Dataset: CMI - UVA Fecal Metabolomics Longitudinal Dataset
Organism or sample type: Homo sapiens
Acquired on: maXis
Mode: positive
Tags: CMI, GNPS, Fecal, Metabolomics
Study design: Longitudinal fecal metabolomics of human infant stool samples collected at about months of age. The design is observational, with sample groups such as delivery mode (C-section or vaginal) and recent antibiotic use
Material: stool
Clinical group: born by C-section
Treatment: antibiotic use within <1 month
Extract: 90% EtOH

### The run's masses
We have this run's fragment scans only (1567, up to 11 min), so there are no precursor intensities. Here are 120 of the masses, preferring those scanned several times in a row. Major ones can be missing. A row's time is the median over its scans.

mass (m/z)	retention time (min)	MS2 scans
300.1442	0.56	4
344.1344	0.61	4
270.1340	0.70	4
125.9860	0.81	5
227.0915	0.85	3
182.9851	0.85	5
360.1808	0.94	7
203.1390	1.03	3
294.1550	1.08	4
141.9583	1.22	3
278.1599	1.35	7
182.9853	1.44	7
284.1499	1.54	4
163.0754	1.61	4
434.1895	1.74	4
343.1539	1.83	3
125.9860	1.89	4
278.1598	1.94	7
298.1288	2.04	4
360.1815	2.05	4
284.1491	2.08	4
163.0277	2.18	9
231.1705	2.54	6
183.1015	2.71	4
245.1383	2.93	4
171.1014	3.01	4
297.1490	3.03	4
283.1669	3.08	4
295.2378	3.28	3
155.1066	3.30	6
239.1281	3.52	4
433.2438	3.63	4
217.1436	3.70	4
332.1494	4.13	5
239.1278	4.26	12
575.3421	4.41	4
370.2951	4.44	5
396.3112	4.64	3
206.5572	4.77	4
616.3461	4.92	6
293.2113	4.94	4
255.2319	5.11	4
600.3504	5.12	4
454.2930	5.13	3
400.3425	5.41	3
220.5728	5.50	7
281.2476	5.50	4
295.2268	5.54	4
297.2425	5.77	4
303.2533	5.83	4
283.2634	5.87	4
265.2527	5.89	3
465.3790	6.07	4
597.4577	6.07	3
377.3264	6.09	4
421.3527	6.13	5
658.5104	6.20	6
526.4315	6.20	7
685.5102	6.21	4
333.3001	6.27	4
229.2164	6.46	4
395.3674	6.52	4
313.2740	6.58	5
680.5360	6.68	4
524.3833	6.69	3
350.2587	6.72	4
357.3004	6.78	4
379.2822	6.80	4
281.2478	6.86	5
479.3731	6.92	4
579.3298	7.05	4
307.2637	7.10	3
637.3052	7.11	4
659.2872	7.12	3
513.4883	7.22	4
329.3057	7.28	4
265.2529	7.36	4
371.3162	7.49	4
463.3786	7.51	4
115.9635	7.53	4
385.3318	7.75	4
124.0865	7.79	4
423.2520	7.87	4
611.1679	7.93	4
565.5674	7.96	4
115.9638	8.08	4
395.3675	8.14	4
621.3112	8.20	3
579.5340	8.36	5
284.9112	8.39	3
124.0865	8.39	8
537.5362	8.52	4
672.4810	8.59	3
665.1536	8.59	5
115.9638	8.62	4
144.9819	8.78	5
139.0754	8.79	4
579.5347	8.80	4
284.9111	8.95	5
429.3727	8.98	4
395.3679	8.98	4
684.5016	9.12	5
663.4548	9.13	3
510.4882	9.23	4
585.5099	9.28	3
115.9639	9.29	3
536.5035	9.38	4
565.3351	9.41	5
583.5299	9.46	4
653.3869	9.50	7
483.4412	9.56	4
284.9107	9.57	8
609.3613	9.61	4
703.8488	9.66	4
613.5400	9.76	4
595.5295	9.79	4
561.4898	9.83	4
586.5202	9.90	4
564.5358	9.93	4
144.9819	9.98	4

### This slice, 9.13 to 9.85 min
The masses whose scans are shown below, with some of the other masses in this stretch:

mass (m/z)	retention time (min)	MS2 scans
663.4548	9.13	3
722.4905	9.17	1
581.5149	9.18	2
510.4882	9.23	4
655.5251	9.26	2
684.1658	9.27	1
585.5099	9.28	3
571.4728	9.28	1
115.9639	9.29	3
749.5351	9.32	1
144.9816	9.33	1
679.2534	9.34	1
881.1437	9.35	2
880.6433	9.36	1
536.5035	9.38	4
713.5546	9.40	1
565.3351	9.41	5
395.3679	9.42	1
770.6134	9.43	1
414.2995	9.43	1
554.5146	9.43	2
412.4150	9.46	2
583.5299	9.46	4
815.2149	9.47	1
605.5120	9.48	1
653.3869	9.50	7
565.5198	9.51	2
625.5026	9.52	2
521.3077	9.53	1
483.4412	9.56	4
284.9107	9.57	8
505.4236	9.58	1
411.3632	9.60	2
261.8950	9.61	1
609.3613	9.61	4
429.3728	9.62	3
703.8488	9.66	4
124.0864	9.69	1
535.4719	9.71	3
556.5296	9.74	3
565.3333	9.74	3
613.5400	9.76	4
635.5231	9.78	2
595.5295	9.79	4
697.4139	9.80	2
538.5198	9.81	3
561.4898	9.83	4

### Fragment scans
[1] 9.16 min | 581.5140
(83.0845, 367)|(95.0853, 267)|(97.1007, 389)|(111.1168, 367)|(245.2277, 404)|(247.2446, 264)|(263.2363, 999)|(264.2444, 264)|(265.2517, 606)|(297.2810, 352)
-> Likely formula C36H68O5 ([M+H]+, ion C36H69O5+).
Assigned peaks:
  265.2517 C18H33O+
  263.2363 C18H31O+
  111.1168 C8H15+
  97.1007 C7H13+
  95.0853 C7H11+
  83.0845 C6H11+
Chance of each structure for C36H68O5 [M+H]+:
  0.36 [(Z,12R)-12-hydroxyoctadec-9-enoyl] 12-hydroxyoctadecanoate, CCCCCCC(O)CC=CCCCCCCCC(=O)OC(=O)CCCCCCCCCCC(O)CCCCCC
  0.11 12-[(Z,12R)-12-hydroxyoctadec-9-enoyl]oxyoctadecanoic acid, CCCCCCC(O)CC=CCCCCCCCC(=O)OC(CCCCCC)CCCCCCCCCCC(=O)O
  0.03 10-[(E)-17-carboxyheptadec-6-en-9-yl]oxyoctadecanoic acid, CCCCCC=CCC(CCCCCCCCC(=O)O)OC(CCCCCCCC)CCCCCCCCC(=O)O
  0.50 none of these

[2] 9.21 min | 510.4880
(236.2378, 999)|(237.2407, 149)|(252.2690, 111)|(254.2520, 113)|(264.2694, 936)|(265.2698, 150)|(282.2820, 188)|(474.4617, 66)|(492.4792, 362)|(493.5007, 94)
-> Composition C32H64NO3+; not identified further. This scan alone may not settle the call.

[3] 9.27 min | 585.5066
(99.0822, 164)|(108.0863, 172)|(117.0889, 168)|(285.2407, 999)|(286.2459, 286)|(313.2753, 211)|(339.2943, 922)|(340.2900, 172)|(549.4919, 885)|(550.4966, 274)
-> No confident match or formula.

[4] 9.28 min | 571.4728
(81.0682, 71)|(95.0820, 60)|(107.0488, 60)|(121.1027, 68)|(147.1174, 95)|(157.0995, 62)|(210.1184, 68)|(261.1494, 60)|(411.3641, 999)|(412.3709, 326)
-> Ion formula probably C37H63O4+.

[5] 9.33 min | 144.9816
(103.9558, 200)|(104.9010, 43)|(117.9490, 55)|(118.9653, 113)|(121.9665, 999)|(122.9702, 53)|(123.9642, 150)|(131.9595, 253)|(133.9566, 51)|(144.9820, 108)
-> Likely inorganic or metal-containing ion.

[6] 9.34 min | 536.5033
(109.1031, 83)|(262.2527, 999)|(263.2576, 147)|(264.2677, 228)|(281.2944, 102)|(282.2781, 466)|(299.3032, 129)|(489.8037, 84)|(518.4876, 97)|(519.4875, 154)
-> Likely formula C34H65NO3 ([M+H]+, ion C34H66NO3+).
Assigned peaks:
  282.2781 C18H36NO+
  264.2677 C18H34N+
  262.2527 C18H32N+

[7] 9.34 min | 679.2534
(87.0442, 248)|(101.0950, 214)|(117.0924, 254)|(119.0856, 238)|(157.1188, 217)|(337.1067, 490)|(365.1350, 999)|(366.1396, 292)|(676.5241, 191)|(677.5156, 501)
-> Low-mass fragments fit 119.0856 C9H11+, 87.0442 C4H7O2+.

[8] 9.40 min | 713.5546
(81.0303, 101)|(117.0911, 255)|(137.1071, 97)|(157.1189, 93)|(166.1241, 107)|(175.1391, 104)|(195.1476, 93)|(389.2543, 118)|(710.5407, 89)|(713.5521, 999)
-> Low-mass fragments fit 137.1071 C8H13N2+, 117.0911 C6H13O2+.

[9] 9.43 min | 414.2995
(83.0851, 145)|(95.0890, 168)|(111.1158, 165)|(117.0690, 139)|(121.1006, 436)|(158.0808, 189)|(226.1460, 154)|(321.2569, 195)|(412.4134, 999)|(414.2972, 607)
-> Composition C26H40NO3+; not identified further. This scan alone may not settle the call.

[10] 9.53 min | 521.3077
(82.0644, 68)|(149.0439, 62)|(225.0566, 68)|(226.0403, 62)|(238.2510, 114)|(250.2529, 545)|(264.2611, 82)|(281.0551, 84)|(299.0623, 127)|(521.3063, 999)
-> Low-mass fragments fit 82.0644 C5H8N+.

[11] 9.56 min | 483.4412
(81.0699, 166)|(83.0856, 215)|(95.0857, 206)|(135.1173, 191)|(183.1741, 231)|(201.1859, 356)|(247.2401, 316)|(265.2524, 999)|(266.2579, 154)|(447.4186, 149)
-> [M+H]+ of C30H58O4; a weak lead is 12-dodecanoyloxyoctadecanoic acid, CCCCCCCCCCCC(=O)OC(CCCCCC)CCCCCCCCCCC(=O)O or something close to it.
Assigned peaks:
  447.4186 C30H55O2+ (loss of 2 H2O)
  265.2524 C18H33O+
  183.1741 C12H23O+
  135.1173 C10H15+
  95.0857 C7H11+
  83.0856 C6H11+
  81.0699 C6H9+
Chance of each structure for C30H58O4 [M+H]+:
  0.10 FAHFA 30:0, CCCCCCCCCCCC(=O)OC(CCCCCCCCC)CCCCCCCC(=O)O
  0.10 12-dodecanoyloxyoctadecanoic acid, CCCCCCCCCCCC(=O)OC(CCCCCC)CCCCCCCCCCC(=O)O
  0.04 10-dodecanoyloxyoctadecanoic acid, CCCCCCCCCCCC(=O)OC(CCCCCCCC)CCCCCCCCC(=O)O
  0.76 none of these

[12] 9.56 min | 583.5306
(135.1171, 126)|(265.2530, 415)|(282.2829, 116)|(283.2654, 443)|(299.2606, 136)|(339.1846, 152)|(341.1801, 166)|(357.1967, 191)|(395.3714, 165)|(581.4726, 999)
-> Composition C36H71O5+; not identified further. This scan alone may not settle the call.

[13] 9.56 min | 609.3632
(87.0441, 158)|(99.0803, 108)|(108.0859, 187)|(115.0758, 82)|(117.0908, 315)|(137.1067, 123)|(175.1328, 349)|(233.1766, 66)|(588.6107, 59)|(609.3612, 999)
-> Low-mass fragments fit 137.1067 C8H13N2+, 117.0908 C6H13O2+, 99.0803 C6H11O+, 87.0441 C4H7O2+.

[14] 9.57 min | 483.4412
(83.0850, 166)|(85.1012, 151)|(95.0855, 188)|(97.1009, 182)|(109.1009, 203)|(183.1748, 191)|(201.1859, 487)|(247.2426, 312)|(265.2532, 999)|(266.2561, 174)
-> Composition C30H59O4+; not identified further.

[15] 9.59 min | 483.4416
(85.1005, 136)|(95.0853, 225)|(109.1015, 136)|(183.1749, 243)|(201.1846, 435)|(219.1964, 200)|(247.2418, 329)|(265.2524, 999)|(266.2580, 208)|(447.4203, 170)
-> [M+H]+ of C30H58O4; a weak lead is 12-dodecanoyloxyoctadecanoic acid, CCCCCCCCCCCC(=O)OC(CCCCCC)CCCCCCCCCCC(=O)O or something close to it.
Assigned peaks:
  265.2524 C18H33O+
  247.2418 C18H31+
  201.1846 C12H25O2+
  183.1749 C12H23O+
  109.1015 C8H13+
  95.0853 C7H11+
  85.1005 C6H13+
Chance of each structure for C30H58O4 [M+H]+:
  0.10 FAHFA 30:0, CCCCCCCCCCCC(=O)OC(CCCCCCCCC)CCCCCCCC(=O)O
  0.10 12-dodecanoyloxyoctadecanoic acid, CCCCCCCCCCCC(=O)OC(CCCCCC)CCCCCCCCCCC(=O)O
  0.04 10-dodecanoyloxyoctadecanoic acid, CCCCCCCCCCCC(=O)OC(CCCCCCCC)CCCCCCCCC(=O)O
  0.76 none of these

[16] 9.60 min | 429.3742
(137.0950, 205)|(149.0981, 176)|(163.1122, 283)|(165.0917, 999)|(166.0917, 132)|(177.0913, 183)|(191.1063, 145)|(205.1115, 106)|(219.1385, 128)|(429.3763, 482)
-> Composition C29H49O2+; not identified further. This scan alone may not settle the call.

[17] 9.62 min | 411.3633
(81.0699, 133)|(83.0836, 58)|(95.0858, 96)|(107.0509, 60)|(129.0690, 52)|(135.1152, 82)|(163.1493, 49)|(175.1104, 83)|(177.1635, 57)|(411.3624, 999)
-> Ion formula probably C29H47O+. This scan alone may not settle the call.

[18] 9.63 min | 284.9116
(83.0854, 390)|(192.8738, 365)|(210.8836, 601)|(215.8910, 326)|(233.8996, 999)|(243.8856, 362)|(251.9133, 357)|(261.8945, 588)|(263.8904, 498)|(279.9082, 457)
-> Likely inorganic or metal-containing ion.

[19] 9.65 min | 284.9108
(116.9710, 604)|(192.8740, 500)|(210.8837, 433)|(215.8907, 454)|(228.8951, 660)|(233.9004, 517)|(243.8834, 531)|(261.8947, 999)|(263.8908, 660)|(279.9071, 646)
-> Likely inorganic or metal-containing ion.

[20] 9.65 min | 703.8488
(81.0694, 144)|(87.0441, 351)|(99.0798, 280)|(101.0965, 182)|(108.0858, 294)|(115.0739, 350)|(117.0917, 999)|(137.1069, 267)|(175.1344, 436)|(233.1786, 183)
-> Low-mass fragments fit 137.1069 C8H13N2+, 99.0798 C6H11O+, 87.0441 C4H7O2+, 81.0694 C6H9+.

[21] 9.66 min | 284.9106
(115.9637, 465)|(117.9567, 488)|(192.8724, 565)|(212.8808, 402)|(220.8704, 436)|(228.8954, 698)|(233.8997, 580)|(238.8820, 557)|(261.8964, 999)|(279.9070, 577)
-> Likely inorganic or metal-containing ion.

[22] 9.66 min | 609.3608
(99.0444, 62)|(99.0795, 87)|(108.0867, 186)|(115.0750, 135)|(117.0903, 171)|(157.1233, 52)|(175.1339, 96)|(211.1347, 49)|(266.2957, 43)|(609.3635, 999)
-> Low-mass fragments fit 117.0903 C6H13O2+, 115.0750 C6H11O2+.

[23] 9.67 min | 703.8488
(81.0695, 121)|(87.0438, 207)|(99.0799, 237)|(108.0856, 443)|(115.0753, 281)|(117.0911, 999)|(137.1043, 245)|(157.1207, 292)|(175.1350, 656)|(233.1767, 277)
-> Low-mass fragments fit 117.0911 C6H13O2+, 115.0753 C6H11O2+, 99.0799 C6H11O+, 87.0438 C4H7O2+, 81.0695 C6H9+.

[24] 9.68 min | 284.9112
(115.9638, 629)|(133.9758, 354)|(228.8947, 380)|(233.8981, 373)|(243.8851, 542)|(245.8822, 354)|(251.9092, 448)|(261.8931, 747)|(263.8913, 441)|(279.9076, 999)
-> Likely inorganic or metal-containing ion.

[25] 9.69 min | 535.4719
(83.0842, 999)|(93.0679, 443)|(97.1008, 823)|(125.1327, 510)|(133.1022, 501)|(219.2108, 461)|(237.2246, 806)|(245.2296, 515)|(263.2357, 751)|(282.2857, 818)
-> Ion formula probably C34H63O4+. Some main peaks are unassigned, so the spectrum may be mixed.

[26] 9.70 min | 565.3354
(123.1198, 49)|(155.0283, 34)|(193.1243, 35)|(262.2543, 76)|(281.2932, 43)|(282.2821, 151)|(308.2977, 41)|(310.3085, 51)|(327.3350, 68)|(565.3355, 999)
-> No confident match or formula.

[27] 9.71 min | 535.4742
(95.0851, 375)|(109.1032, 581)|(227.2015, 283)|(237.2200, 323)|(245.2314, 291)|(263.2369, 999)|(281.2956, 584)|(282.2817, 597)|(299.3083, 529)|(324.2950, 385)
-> Ion formula probably C34H63O4+. This scan alone may not settle the call. Some main peaks are unassigned, so the spectrum may be mixed.

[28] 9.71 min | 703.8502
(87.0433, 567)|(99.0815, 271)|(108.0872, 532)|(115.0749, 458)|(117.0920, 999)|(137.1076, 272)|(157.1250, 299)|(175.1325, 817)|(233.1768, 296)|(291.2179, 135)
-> Low-mass fragments fit 115.0749 C6H11O2+, 87.0433 C4H7O2+.

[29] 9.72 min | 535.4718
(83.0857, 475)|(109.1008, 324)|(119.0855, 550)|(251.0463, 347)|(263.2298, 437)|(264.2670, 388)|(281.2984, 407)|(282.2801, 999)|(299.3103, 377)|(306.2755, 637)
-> Ion formula probably C34H63O4+. This scan alone may not settle the call. Some main peaks are unassigned, so the spectrum may be mixed.

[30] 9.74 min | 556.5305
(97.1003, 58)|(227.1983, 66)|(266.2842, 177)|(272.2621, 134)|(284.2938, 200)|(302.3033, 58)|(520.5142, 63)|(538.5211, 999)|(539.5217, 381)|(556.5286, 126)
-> Composition C34H70NO4+; not identified further. This scan alone may not settle the call.

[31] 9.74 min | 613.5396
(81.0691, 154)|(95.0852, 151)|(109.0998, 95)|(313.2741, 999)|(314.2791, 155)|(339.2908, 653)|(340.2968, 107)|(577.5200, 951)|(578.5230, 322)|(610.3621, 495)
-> [M+H]+ of C37H72O6; a weak lead is CCCCCCCCCCCCCCCC(=O)OC(CCCCCCCCCCC)CCCCCC(=O)OCC(O)CO or something close to it.

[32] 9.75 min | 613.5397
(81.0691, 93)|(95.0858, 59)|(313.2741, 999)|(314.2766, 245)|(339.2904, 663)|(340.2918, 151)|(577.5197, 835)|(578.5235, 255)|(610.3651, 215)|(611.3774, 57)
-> [M+H]+ of C37H72O6; a weak lead is CCCCCCCCCCCCCCCC(=O)OC(CCCCCCCCCCC)CCCCCC(=O)OCC(O)CO or something close to it.
Assigned peaks:
  577.5197 C37H69O4+ (loss of 2 H2O)
  313.2741 C19H37O3+
  95.0858 C7H11+
  81.0691 C6H9+

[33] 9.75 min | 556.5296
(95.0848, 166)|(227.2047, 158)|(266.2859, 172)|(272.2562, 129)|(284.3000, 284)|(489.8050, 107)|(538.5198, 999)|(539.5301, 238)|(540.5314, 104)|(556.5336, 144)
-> Likely the lipid Cer 34:0;O3 (C34H69NO4, [M+H]+).

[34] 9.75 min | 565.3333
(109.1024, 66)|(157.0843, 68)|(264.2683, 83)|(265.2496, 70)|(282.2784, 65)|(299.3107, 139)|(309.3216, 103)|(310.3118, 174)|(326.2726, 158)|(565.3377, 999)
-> No annotation.

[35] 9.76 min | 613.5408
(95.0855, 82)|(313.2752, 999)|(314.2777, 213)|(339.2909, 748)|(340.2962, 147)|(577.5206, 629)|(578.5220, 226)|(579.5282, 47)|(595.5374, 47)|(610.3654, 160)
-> Composition C37H73O6+; not identified further. This ion alone may not settle the call.

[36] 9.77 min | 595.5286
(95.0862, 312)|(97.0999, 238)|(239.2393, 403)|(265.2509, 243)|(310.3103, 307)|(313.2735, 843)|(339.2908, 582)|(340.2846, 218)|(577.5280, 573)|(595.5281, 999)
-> Elutes with scan 31, and the two masses fit one molecule, C37H72O6, as [M+H]+ there and [M+H-H2O]+ here. From this scan alone: No confident match or formula.

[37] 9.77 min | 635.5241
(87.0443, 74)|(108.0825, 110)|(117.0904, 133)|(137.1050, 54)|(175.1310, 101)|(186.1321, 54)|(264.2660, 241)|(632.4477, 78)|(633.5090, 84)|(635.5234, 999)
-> Comes out with scan 31, and together they fit one molecule, C37H72O6, as [M+H]+ there and [M+Na]+ here. Without that clue: Low-mass fragments fit 117.0904 C6H13O2+, 87.0443 C4H7O2+.

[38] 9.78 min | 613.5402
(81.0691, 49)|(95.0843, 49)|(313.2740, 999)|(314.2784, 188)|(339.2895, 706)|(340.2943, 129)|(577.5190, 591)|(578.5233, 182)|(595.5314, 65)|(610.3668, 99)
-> [M+H]+ of C37H72O6; a weak lead is CCCCCCCCCCCCCCCC(=O)OC(CCCCCCCCCCC)CCCCCC(=O)OCC(O)CO or something close to it.
Assigned peaks:
  577.5190 C37H69O4+ (loss of 2 H2O)
  339.2895 C21H39O3+
  313.2740 C19H37O3+
  81.0691 C6H9+

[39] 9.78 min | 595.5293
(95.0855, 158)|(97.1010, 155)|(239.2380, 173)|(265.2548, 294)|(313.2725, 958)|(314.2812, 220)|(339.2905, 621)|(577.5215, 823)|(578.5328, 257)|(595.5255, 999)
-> Comes out with scan 31, and the two masses fit one molecule, C37H72O6, as [M+H]+ there and [M+H-H2O]+ here. That would make the ion C37H71O5+.

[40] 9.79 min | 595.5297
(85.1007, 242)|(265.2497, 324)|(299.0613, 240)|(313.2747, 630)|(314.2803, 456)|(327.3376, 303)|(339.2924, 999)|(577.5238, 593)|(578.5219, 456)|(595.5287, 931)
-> Comes out with scan 31, and the two masses fit one molecule, C37H72O6, as [M+H]+ there and [M+H-H2O]+ here. Without that clue: Low-mass fragments fit 85.1007 C6H13+.

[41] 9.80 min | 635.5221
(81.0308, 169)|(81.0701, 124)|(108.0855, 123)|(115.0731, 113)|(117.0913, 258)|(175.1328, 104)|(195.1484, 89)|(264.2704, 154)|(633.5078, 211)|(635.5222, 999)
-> Appears at about the same time as scan 31, and together they fit one molecule, C37H72O6, as [M+H]+ there and [M+Na]+ here. Without that clue: Low-mass fragments fit 117.0913 C6H13O2+, 81.0701 C6H9+.

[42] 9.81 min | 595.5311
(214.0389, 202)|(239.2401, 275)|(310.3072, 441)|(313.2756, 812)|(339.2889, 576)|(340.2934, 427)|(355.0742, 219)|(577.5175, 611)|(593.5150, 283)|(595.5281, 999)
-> Appears at about the same time as scan 31, and the two masses fit one molecule, C37H72O6, as [M+H]+ there and [M+H-H2O]+ here. That would make the ion C37H71O5+.

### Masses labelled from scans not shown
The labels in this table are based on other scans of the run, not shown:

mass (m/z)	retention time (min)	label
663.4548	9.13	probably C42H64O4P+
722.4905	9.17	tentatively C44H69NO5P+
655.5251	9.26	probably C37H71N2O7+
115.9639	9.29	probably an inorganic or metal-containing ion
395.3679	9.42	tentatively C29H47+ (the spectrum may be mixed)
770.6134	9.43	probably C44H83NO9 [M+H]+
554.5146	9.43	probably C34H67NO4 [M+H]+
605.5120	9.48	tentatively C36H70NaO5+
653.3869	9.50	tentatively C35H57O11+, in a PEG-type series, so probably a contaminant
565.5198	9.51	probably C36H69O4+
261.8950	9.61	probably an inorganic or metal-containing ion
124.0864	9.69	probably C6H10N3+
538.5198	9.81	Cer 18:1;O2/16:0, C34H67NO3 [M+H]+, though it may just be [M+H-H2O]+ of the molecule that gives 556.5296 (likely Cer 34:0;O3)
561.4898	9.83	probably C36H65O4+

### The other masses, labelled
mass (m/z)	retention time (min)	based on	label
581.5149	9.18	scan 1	probably C36H68O5 [M+H]+
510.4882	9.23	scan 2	probably C32H64NO3+
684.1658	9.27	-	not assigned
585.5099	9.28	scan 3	not assigned
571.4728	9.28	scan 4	tentatively C37H63O4+
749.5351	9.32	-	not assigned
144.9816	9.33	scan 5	probably an inorganic or metal-containing ion
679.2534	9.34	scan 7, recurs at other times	not assigned (perhaps background, or a peak's tail)
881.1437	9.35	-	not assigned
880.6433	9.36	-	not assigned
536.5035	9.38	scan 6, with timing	probably [M+H-H2O]+ of the molecule that gives 554.5146 (C34H67NO4)
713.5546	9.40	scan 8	not assigned
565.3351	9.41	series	probably a PEG-type polymer or detergent, in a series 44.026 Da apart in neutral mass
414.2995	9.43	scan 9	probably C26H40NO3+
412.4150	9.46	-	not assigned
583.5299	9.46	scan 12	probably C36H71O5+
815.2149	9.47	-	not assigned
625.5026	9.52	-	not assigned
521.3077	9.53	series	probably a PEG-type polymer or detergent, in a series 44.026 Da apart in neutral mass
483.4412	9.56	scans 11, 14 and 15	tentatively 12-dodecanoyloxyoctadecanoic acid or an isomer, C30H58O4 [M+H]+
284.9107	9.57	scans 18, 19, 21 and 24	probably an inorganic or metal-containing ion
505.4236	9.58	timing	probably [M+Na]+ of the molecule that gives 483.4412 (tentatively 12-dodecanoyloxyoctadecanoic acid or an isomer)
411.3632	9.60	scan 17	tentatively C29H47O+
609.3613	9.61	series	probably a PEG-type polymer or detergent, in a series 44.026 Da apart in neutral mass
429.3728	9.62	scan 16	probably C29H49O2+
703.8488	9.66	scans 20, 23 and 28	not assigned
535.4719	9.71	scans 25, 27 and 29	tentatively C34H63O4+ (the spectrum may be mixed)
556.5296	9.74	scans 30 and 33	likely Cer 34:0;O3, C34H69NO4 [M+H]+
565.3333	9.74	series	probably a PEG-type polymer or detergent, in a series 44.026 Da apart in neutral mass
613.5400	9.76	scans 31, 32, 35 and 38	tentatively CCCCCCCCCCCCCCCC(=O)OC(CCCCCCCCCCC)CCCCCC(=O)OCC(O)CO or an isomer, C37H72O6 [M+H]+
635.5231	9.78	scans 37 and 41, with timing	probably [M+Na]+ of the molecule that gives 613.5400 (C37H72O6)
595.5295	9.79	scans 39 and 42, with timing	probably [M+H-H2O]+ of the molecule that gives 613.5400 (C37H72O6)
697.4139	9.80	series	probably a PEG-type polymer or detergent, in a series 44.026 Da apart in neutral mass

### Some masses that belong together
- At 9.43 min, 2 masses probably come from one molecule, C34H67NO4: 554.5146 [M+H]+ and 536.5035 [M+H-H2O]+.
- At 9.56 min, 2 masses probably come from one molecule, tentatively 12-dodecanoyloxyoctadecanoic acid or an isomer (C30H58O4): 483.4412 [M+H]+ and 505.4236 [M+Na]+.
- At 9.76 min, 3 masses probably come from one molecule, tentatively CCCCCCCCCCCCCCCC(=O)OC(CCCCCCCCCCC)CCCCCC(=O)OCC(O)CO or an isomer (C37H72O6): 613.5400 [M+H]+, 635.5231 [M+Na]+ and 595.5295 [M+H-H2O]+.